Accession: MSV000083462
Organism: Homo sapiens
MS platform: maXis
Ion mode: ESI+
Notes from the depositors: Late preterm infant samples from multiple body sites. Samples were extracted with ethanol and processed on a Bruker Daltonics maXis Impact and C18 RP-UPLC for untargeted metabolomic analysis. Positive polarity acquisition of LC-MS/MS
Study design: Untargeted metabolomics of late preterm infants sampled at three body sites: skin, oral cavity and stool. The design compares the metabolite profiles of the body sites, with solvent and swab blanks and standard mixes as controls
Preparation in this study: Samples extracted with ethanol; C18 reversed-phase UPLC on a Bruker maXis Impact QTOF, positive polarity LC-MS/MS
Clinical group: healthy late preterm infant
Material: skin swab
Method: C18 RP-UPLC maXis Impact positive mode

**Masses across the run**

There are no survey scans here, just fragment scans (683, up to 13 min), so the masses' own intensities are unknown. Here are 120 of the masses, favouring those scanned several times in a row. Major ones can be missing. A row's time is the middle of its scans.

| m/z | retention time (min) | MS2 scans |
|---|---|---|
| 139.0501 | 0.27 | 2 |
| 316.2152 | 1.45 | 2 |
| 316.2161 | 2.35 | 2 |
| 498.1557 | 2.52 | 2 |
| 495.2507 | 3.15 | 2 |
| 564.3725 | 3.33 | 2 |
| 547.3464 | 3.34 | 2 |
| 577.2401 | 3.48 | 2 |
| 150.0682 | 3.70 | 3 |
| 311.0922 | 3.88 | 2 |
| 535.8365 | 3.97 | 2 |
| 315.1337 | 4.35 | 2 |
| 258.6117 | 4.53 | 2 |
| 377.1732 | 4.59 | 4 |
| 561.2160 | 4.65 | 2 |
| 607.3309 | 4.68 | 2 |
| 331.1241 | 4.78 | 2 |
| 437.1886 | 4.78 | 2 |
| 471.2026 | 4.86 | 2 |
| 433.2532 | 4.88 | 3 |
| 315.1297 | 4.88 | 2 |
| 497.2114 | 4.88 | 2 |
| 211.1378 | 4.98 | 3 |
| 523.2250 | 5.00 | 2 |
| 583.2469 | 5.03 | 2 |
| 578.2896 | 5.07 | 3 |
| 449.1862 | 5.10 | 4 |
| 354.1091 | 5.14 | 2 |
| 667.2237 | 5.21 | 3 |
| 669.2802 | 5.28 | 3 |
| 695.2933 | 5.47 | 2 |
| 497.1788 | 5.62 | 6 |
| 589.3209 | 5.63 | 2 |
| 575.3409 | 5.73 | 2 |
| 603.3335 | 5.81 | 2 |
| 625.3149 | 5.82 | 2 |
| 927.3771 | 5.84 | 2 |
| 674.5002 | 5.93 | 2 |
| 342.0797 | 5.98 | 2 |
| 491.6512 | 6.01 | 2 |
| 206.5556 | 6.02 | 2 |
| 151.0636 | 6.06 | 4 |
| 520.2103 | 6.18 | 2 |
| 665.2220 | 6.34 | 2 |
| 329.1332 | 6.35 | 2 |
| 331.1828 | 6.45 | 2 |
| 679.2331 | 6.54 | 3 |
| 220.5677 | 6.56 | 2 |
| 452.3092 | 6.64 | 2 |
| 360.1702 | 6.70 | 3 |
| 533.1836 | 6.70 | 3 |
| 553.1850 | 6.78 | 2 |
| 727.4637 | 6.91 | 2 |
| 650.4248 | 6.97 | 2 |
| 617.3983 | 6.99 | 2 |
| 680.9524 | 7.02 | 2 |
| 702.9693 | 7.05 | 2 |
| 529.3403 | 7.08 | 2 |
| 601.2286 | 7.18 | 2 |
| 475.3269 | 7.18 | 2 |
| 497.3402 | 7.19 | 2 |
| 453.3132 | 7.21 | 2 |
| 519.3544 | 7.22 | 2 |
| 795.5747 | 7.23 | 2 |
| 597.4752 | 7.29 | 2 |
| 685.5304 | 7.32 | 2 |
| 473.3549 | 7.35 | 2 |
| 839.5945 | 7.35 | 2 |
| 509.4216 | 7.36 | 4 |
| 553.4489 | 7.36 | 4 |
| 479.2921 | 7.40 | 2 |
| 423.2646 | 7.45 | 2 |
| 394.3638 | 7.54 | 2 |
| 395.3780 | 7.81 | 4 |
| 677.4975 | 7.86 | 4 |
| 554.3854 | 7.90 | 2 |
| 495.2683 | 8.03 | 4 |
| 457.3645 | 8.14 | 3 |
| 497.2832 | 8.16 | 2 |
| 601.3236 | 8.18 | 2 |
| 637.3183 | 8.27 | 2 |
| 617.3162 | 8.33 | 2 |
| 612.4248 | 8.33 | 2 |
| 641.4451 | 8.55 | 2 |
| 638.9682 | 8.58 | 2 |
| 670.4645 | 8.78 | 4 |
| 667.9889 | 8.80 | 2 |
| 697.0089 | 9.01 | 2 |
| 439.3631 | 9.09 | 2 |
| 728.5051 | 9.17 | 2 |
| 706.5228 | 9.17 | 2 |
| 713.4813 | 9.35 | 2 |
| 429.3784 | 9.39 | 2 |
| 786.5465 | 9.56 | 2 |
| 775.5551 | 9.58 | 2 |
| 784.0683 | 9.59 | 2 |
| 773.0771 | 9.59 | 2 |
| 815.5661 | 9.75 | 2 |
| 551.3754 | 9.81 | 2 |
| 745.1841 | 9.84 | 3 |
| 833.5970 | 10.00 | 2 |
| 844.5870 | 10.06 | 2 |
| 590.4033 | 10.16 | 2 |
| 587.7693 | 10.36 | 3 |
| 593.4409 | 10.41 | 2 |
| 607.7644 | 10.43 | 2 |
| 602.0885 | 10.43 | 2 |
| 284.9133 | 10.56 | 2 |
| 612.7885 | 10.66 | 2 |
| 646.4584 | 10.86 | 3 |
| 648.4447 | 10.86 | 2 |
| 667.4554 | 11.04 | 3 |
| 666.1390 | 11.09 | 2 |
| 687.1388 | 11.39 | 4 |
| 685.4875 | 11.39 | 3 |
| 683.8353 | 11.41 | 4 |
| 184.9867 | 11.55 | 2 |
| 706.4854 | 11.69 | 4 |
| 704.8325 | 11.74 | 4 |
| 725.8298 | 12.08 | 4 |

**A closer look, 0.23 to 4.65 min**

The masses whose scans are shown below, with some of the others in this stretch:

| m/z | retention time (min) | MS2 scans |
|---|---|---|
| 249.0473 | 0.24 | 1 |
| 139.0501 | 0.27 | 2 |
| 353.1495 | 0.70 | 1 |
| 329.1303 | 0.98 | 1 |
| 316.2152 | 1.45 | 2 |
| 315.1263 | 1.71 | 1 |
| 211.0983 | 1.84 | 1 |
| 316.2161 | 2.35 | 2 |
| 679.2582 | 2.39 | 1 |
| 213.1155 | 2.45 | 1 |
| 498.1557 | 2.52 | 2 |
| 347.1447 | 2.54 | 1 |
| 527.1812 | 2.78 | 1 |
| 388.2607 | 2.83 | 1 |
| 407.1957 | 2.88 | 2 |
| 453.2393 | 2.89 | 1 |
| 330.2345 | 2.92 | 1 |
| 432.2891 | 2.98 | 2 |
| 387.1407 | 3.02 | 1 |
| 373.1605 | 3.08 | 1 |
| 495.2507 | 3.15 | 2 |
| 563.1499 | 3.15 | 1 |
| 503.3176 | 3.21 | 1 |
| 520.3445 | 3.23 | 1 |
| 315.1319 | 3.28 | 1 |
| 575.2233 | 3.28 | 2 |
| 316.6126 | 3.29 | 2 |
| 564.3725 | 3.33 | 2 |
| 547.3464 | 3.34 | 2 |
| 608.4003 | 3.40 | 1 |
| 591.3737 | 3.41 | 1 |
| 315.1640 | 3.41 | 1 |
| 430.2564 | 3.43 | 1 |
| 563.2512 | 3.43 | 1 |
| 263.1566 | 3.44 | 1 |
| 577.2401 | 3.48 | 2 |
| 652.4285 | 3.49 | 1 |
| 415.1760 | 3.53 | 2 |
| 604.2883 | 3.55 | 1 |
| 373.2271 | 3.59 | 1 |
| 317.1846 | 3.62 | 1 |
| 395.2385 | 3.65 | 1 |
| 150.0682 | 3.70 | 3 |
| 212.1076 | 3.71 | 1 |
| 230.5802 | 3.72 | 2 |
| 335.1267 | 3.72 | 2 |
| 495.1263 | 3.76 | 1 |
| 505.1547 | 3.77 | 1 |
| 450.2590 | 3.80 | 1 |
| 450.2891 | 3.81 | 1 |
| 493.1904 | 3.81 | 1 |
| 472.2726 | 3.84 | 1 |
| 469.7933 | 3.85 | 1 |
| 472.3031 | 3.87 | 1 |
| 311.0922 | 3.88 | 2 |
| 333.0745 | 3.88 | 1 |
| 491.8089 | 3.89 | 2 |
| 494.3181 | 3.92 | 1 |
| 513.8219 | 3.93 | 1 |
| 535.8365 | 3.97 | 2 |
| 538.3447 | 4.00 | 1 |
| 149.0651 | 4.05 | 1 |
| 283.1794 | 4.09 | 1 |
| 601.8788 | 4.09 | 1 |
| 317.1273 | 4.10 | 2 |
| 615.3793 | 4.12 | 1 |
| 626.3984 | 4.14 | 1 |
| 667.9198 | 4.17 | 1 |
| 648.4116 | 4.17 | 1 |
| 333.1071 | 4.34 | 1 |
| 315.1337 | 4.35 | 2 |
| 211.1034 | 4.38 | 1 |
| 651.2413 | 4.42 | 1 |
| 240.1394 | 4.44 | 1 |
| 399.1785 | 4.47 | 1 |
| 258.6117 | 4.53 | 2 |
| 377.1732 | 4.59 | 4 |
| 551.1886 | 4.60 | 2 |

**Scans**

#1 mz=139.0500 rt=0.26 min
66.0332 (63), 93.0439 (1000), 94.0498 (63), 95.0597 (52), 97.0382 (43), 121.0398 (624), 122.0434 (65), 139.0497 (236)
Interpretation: Urocanic acid, C6H6N2O2, [M+H]+, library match (level 2). SMILES O=C(O)C=Cc1c[nH]cn1.
Peak formulas, by exact mass: 139.0497 C6H7N2O2+ (precursor); 121.0398 C6H5N2O+ (H2O lost); 97.0382 C4H5N2O+ (C2H2O lost); 95.0597 C5H7N2+ (CO2 lost); 93.0439 C5H5N2+ (CH2O2 lost); 66.0332 C4H4N+ (C2H3NO2 lost)

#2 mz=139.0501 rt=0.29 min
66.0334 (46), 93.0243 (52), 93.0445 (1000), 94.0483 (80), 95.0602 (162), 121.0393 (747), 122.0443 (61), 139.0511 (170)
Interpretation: Urocanic acid, C6H6N2O2, [M+H]+, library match (level 2). SMILES O=C(O)C=Cc1c[nH]cn1.
Peak formulas, by exact mass: 139.0511 C6H7N2O2+ (precursor); 121.0393 C6H5N2O+ (H2O lost); 95.0602 C5H7N2+ (CO2 lost); 93.0445 C5H5N2+ (CH2O2 lost); 66.0334 C4H4N+ (C2H3NO2 lost)

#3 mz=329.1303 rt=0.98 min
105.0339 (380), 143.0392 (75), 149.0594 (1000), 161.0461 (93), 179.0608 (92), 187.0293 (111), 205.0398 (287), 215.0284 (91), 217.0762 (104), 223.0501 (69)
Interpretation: Level 4: C18H17FN2O3 | [M+H]+.
Peak formulas, by exact mass: 205.0398 C10H6FN2O2+

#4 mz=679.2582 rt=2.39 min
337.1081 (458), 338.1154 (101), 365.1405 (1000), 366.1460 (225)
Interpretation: Ranked ion formulas (unconfirmed): C33H43O15+, score 0.26; C40H39O10+, score 0.12.

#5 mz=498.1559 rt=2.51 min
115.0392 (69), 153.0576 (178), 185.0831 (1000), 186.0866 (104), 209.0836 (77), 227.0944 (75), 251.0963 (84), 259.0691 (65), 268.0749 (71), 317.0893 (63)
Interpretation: Best ion formula, uncertain: C19H29N3NaO9S+. Another ion of the same compound would help confirm this. Confidence 0.68.
Peak formulas, by exact mass: 251.0963 C10H19O5S+; 153.0576 C5H13O3S+; 115.0392 C5H7O3+

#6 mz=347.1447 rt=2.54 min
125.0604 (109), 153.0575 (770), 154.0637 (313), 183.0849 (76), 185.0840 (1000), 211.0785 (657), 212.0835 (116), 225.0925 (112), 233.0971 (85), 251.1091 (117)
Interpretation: Ranked ion formulas (unconfirmed): C18H23N2O3S+, score 0.12.

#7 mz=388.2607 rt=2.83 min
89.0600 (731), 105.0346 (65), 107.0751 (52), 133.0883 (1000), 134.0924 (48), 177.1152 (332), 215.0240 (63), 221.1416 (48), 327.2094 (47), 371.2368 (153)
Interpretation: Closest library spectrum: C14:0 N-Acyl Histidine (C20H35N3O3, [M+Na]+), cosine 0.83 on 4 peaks; too weak to name it. Mass differences fit NH3 to 371.2368. By mass alone: 89.0600 C4H9O2+. Commonly read as 89.0600 (polyethylene glycol unit), though other structures fit.

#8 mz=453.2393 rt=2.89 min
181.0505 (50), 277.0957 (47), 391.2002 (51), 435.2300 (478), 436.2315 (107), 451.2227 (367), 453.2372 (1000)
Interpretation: Ranked ion formulas (unconfirmed): C26H33N2O5+, score 0.78; C22H39NaO6P+, score 0.08. Top candidate: [M+H]+ of C26H32N2O5. Under C26H33N2O5+: fragment formulas: 435.2300 C26H31N2O4+, 391.2002 C24H27N2O3+, 277.0957 C17H13N2O2+, 181.0505 C9H9O4+. Mass differences fit H2O to 435.2300.

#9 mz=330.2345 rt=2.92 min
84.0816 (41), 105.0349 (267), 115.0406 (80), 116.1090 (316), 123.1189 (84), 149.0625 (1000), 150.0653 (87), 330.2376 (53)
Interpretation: By mass alone: 123.1189 C9H15+, 116.1090 C6H14NO+.

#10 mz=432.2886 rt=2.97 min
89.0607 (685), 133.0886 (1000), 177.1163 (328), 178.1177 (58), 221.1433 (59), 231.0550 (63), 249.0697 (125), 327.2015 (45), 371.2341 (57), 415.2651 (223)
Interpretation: Best ion formula, uncertain: C24H38N3O4+. A better scan would help confirm this. Confidence 0.70.
Peak formulas, by exact mass: 371.2341 C22H31N2O3+ (C2H7NO lost)

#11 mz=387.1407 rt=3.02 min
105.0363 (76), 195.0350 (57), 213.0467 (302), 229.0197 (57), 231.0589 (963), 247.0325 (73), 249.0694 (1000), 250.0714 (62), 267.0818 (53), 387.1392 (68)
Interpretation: Reads as metal adduct ion. Confidence 0.60.

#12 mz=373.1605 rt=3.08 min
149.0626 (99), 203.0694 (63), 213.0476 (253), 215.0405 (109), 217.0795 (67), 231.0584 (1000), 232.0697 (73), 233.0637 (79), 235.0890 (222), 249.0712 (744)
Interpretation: Ranked ion formulas (unconfirmed): C20H25N2O3S+, score 0.24.

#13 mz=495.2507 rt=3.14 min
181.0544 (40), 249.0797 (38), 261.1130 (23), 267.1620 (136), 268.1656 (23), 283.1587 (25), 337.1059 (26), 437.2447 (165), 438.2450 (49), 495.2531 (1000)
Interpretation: Tentatively N#Cc1ncc2cc(COc3ccc(C(=O)NCc4cccnc4)cc3)n(CCC3CCCCC3)c2n1 (C29H30N6O2, [M+H]+). Confidence 0.66.
Peak formulas, by exact mass: 495.2531 C29H31N6O2+ (precursor); 437.2447 C27H29N6+ (C2H2O2 lost); 337.1059 C21H13N4O+; 283.1587 C16H19N4O+; 267.1620 C16H19N4+; 249.0797 C14H9N4O+
Chance of each structure for C29H30N6O2 [M+H]+: N#Cc1ncc2cc(COc3ccc(C(=O)NCc4cccnc4)cc3)n(CCC3CCCCC3)c2n1 0.66; not listed 0.34

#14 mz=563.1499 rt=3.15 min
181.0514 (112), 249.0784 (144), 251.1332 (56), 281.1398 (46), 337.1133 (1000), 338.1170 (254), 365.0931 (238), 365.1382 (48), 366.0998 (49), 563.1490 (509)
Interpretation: Ranked ion formulas (unconfirmed): C18H32N2O16P+, score 0.13; C25H27N2O13+, score 0.11.

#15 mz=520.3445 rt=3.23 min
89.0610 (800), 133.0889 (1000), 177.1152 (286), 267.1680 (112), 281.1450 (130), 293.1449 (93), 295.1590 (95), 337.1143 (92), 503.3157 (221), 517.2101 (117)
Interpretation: Mass differences fit NH3 to 503.3157. By mass alone: 89.0610 C4H9O2+. Commonly read as 89.0610 (polyethylene glycol unit), though other structures fit.

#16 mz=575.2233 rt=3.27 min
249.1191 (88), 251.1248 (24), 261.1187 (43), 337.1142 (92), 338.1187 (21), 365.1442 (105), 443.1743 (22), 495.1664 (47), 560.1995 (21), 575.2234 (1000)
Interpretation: Best ion formula, uncertain: C31H36NaO9+. A better scan would help confirm this.

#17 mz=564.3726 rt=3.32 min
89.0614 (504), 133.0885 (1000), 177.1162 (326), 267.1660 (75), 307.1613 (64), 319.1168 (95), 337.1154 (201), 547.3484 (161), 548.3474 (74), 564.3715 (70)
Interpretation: Mass differences fit NH3 to 547.3484. By mass alone: 89.0614 C4H9O2+. Commonly read as 89.0614 (polyethylene glycol unit), though other structures fit.

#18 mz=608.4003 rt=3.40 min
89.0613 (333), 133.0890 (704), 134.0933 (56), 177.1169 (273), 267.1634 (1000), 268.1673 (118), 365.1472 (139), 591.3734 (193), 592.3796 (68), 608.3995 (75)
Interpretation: Mass differences fit NH3 to 591.3734. By mass alone: 89.0613 C4H9O2+. Commonly read as 89.0613 (polyethylene glycol unit), though other structures fit.

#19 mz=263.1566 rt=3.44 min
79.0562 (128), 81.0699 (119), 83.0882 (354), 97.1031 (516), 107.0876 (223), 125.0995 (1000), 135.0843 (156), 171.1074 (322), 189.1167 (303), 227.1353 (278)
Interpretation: Mass differences fit 2 H2O to 227.1353. By mass alone: 107.0876 C8H11+, 97.1031 C7H13+, 79.0562 C6H7+.

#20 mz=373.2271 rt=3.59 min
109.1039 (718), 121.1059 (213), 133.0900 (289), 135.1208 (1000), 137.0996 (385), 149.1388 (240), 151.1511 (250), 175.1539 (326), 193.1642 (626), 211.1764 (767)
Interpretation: Mass differences fit C6H10O5 to 211.1764, C6H12O6 to 193.1642. By mass alone: 149.1388 C5H17N4O+.

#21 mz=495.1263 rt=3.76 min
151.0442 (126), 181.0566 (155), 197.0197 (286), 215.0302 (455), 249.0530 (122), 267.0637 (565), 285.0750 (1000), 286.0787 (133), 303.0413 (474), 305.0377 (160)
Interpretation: Ranked ion formulas (unconfirmed): C22H27N2O7S2+, score 0.14.

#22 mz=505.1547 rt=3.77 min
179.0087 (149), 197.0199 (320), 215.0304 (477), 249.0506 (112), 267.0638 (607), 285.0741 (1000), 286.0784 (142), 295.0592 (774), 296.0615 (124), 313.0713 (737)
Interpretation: Likely iron adduct ion: FeC17H34N2O10Na+. Confidence 0.68.

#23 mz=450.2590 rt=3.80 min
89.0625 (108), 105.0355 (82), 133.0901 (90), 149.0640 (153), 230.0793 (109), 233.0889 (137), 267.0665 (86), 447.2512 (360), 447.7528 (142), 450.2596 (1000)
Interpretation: Best ion formula, uncertain: C21H37N3NaO6+. Another ion of the same compound would help confirm this.

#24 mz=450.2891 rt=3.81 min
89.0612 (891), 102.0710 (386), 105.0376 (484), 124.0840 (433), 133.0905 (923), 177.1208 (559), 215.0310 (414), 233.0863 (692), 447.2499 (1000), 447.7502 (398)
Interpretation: By mass alone: 89.0612 C4H9O2+. Commonly read as 89.0612 (polyethylene glycol unit), though other structures fit.

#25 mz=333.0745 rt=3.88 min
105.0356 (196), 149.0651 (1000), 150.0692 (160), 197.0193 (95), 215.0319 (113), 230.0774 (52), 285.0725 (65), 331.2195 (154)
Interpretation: Ranked ion formulas (unconfirmed): C12H17N2O7S+, score 0.12.

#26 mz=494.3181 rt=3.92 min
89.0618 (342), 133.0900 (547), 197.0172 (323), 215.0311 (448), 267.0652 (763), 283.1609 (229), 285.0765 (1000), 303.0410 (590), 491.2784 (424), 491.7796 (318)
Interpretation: By mass alone: 89.0618 C4H9O2+. Commonly read as 89.0618 (polyethylene glycol unit), though other structures fit.

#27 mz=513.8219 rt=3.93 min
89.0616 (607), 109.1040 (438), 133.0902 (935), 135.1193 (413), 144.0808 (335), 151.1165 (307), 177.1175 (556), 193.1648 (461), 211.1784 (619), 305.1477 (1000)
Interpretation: By mass alone: 89.0616 C4H9O2+. Commonly read as 89.0616 (polyethylene glycol unit), though other structures fit.

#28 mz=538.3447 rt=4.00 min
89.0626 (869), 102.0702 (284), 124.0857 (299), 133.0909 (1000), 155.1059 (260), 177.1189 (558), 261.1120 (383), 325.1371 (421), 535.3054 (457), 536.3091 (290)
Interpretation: Unknown.

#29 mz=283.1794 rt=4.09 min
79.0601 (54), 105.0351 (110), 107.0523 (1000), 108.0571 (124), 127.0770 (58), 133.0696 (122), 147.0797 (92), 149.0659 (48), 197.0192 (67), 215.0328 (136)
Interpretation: Ranked ion formulas (unconfirmed): C10H27N4O3S+, score 0.23.

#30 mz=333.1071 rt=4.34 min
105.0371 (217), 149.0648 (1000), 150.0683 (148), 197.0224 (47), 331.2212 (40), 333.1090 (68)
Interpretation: Best ion formula, uncertain: C19H18NaO4+. Another ion of the same compound would help confirm this. Much of the strong signal is not assigned to this ion.

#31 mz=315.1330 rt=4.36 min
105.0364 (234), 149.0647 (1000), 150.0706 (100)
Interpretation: Best ion formula, uncertain: C17H19N2O4+. A better scan would help confirm this. Much of the strong signal is not assigned to this ion.

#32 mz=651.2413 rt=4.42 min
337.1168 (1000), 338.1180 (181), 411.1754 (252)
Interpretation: Best ion formula, uncertain: C34H36N4NaO8+. Confidence 0.64.

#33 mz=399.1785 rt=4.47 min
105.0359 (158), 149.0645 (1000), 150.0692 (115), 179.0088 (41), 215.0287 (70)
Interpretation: Best ion formula, uncertain: C23H27O6+. A better scan would help confirm this. Much of the strong signal is not assigned to this ion.

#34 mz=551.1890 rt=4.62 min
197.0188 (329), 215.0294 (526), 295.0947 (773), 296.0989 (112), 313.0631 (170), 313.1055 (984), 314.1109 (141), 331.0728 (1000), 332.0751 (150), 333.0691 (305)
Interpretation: Ranked ion formulas (unconfirmed): C25H31N2O12+, score 0.10.

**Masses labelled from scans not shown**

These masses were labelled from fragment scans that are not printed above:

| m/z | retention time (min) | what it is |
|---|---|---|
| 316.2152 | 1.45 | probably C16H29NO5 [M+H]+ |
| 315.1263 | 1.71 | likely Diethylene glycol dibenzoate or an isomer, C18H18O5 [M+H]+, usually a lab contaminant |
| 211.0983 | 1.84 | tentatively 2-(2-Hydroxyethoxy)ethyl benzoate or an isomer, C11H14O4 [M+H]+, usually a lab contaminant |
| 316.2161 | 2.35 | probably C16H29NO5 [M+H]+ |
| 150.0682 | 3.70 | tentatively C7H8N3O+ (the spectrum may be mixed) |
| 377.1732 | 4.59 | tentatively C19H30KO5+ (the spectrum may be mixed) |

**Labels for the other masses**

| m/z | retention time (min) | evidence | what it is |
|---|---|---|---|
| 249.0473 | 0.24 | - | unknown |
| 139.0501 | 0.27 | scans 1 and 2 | putatively Urocanic acid, C6H6N2O2 [M+H]+ |
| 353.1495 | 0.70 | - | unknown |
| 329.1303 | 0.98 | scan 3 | probably C18H17FN2O3 [M+H]+ |
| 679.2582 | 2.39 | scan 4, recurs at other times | unknown (perhaps background, or a peak's tail) |
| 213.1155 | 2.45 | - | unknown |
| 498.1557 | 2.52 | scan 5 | tentatively C19H29N3NaO9S+ |
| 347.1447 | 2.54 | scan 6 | unknown |
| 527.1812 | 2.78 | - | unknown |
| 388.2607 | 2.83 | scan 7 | unknown |
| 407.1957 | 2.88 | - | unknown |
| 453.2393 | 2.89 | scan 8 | unknown |
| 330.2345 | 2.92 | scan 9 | unknown |
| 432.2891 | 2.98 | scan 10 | tentatively C24H38N3O4+ |
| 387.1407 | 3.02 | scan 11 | probably a metal adduct ion |
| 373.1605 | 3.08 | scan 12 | unknown |
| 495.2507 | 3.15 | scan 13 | tentatively N#Cc1ncc2cc(COc3ccc(C(=O)NCc4cccnc4)cc3)n(CCC3CCCCC3)c2n1, C29H30N6O2 [M+H]+ |
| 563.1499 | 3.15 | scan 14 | unknown |
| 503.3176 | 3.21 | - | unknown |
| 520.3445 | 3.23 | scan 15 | unknown |
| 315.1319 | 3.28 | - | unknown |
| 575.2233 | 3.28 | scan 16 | tentatively C31H36NaO9+ |
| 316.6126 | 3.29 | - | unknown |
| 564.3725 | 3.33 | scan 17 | unknown |
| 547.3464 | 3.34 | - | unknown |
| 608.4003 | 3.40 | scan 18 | unknown |
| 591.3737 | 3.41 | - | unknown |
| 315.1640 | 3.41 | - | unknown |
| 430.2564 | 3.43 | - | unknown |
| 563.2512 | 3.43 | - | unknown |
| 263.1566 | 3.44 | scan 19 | unknown |
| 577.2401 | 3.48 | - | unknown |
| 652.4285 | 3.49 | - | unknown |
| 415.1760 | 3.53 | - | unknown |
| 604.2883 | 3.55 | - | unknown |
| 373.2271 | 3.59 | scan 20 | unknown |
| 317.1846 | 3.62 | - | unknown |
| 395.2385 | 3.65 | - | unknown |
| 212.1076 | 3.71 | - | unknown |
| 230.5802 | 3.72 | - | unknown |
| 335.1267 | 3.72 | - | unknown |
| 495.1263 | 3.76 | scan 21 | unknown |
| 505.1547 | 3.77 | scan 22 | probably an iron adduct ion |
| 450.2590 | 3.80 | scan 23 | tentatively C21H37N3NaO6+ |
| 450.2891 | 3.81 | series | likely a PEG-type polymer or detergent, one of a series 44.026 Da apart in neutral mass |
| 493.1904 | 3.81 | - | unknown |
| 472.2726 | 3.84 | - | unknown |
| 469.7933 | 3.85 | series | likely a PEG-type polymer or detergent, one of a series 44.026 Da apart in neutral mass |
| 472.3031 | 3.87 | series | likely a PEG-type polymer or detergent, one of a series 44.026 Da apart in neutral mass |
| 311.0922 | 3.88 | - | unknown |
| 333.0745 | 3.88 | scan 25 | unknown |
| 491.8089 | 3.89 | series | likely a PEG-type polymer or detergent, one of a series 44.026 Da apart in neutral mass |
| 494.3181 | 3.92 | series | likely a PEG-type polymer or detergent, one of a series 44.026 Da apart in neutral mass |
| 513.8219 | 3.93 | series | likely a PEG-type polymer or detergent, one of a series 44.026 Da apart in neutral mass |
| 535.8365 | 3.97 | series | likely a PEG-type polymer or detergent, one of a series 44.026 Da apart in neutral mass |
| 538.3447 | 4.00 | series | likely a PEG-type polymer or detergent, one of a series 44.026 Da apart in neutral mass |
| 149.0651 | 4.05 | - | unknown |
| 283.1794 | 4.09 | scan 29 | unknown |
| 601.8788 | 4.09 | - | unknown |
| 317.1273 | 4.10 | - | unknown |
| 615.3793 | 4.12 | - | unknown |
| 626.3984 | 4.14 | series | likely a PEG-type polymer or detergent, one of a series 44.026 Da apart in neutral mass |
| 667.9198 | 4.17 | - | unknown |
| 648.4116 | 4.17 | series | likely a PEG-type polymer or detergent, one of a series 44.026 Da apart in neutral mass |
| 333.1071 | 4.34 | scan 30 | tentatively C19H18NaO4+ (the spectrum may be mixed) |
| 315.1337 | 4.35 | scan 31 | tentatively C17H19N2O4+ (the spectrum may be mixed) |
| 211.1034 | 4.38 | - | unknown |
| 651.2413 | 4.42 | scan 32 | tentatively C34H36N4NaO8+ |
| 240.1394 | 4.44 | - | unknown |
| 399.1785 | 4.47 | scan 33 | tentatively C23H27O6+ (the spectrum may be mixed) |
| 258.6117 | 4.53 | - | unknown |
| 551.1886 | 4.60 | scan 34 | unknown |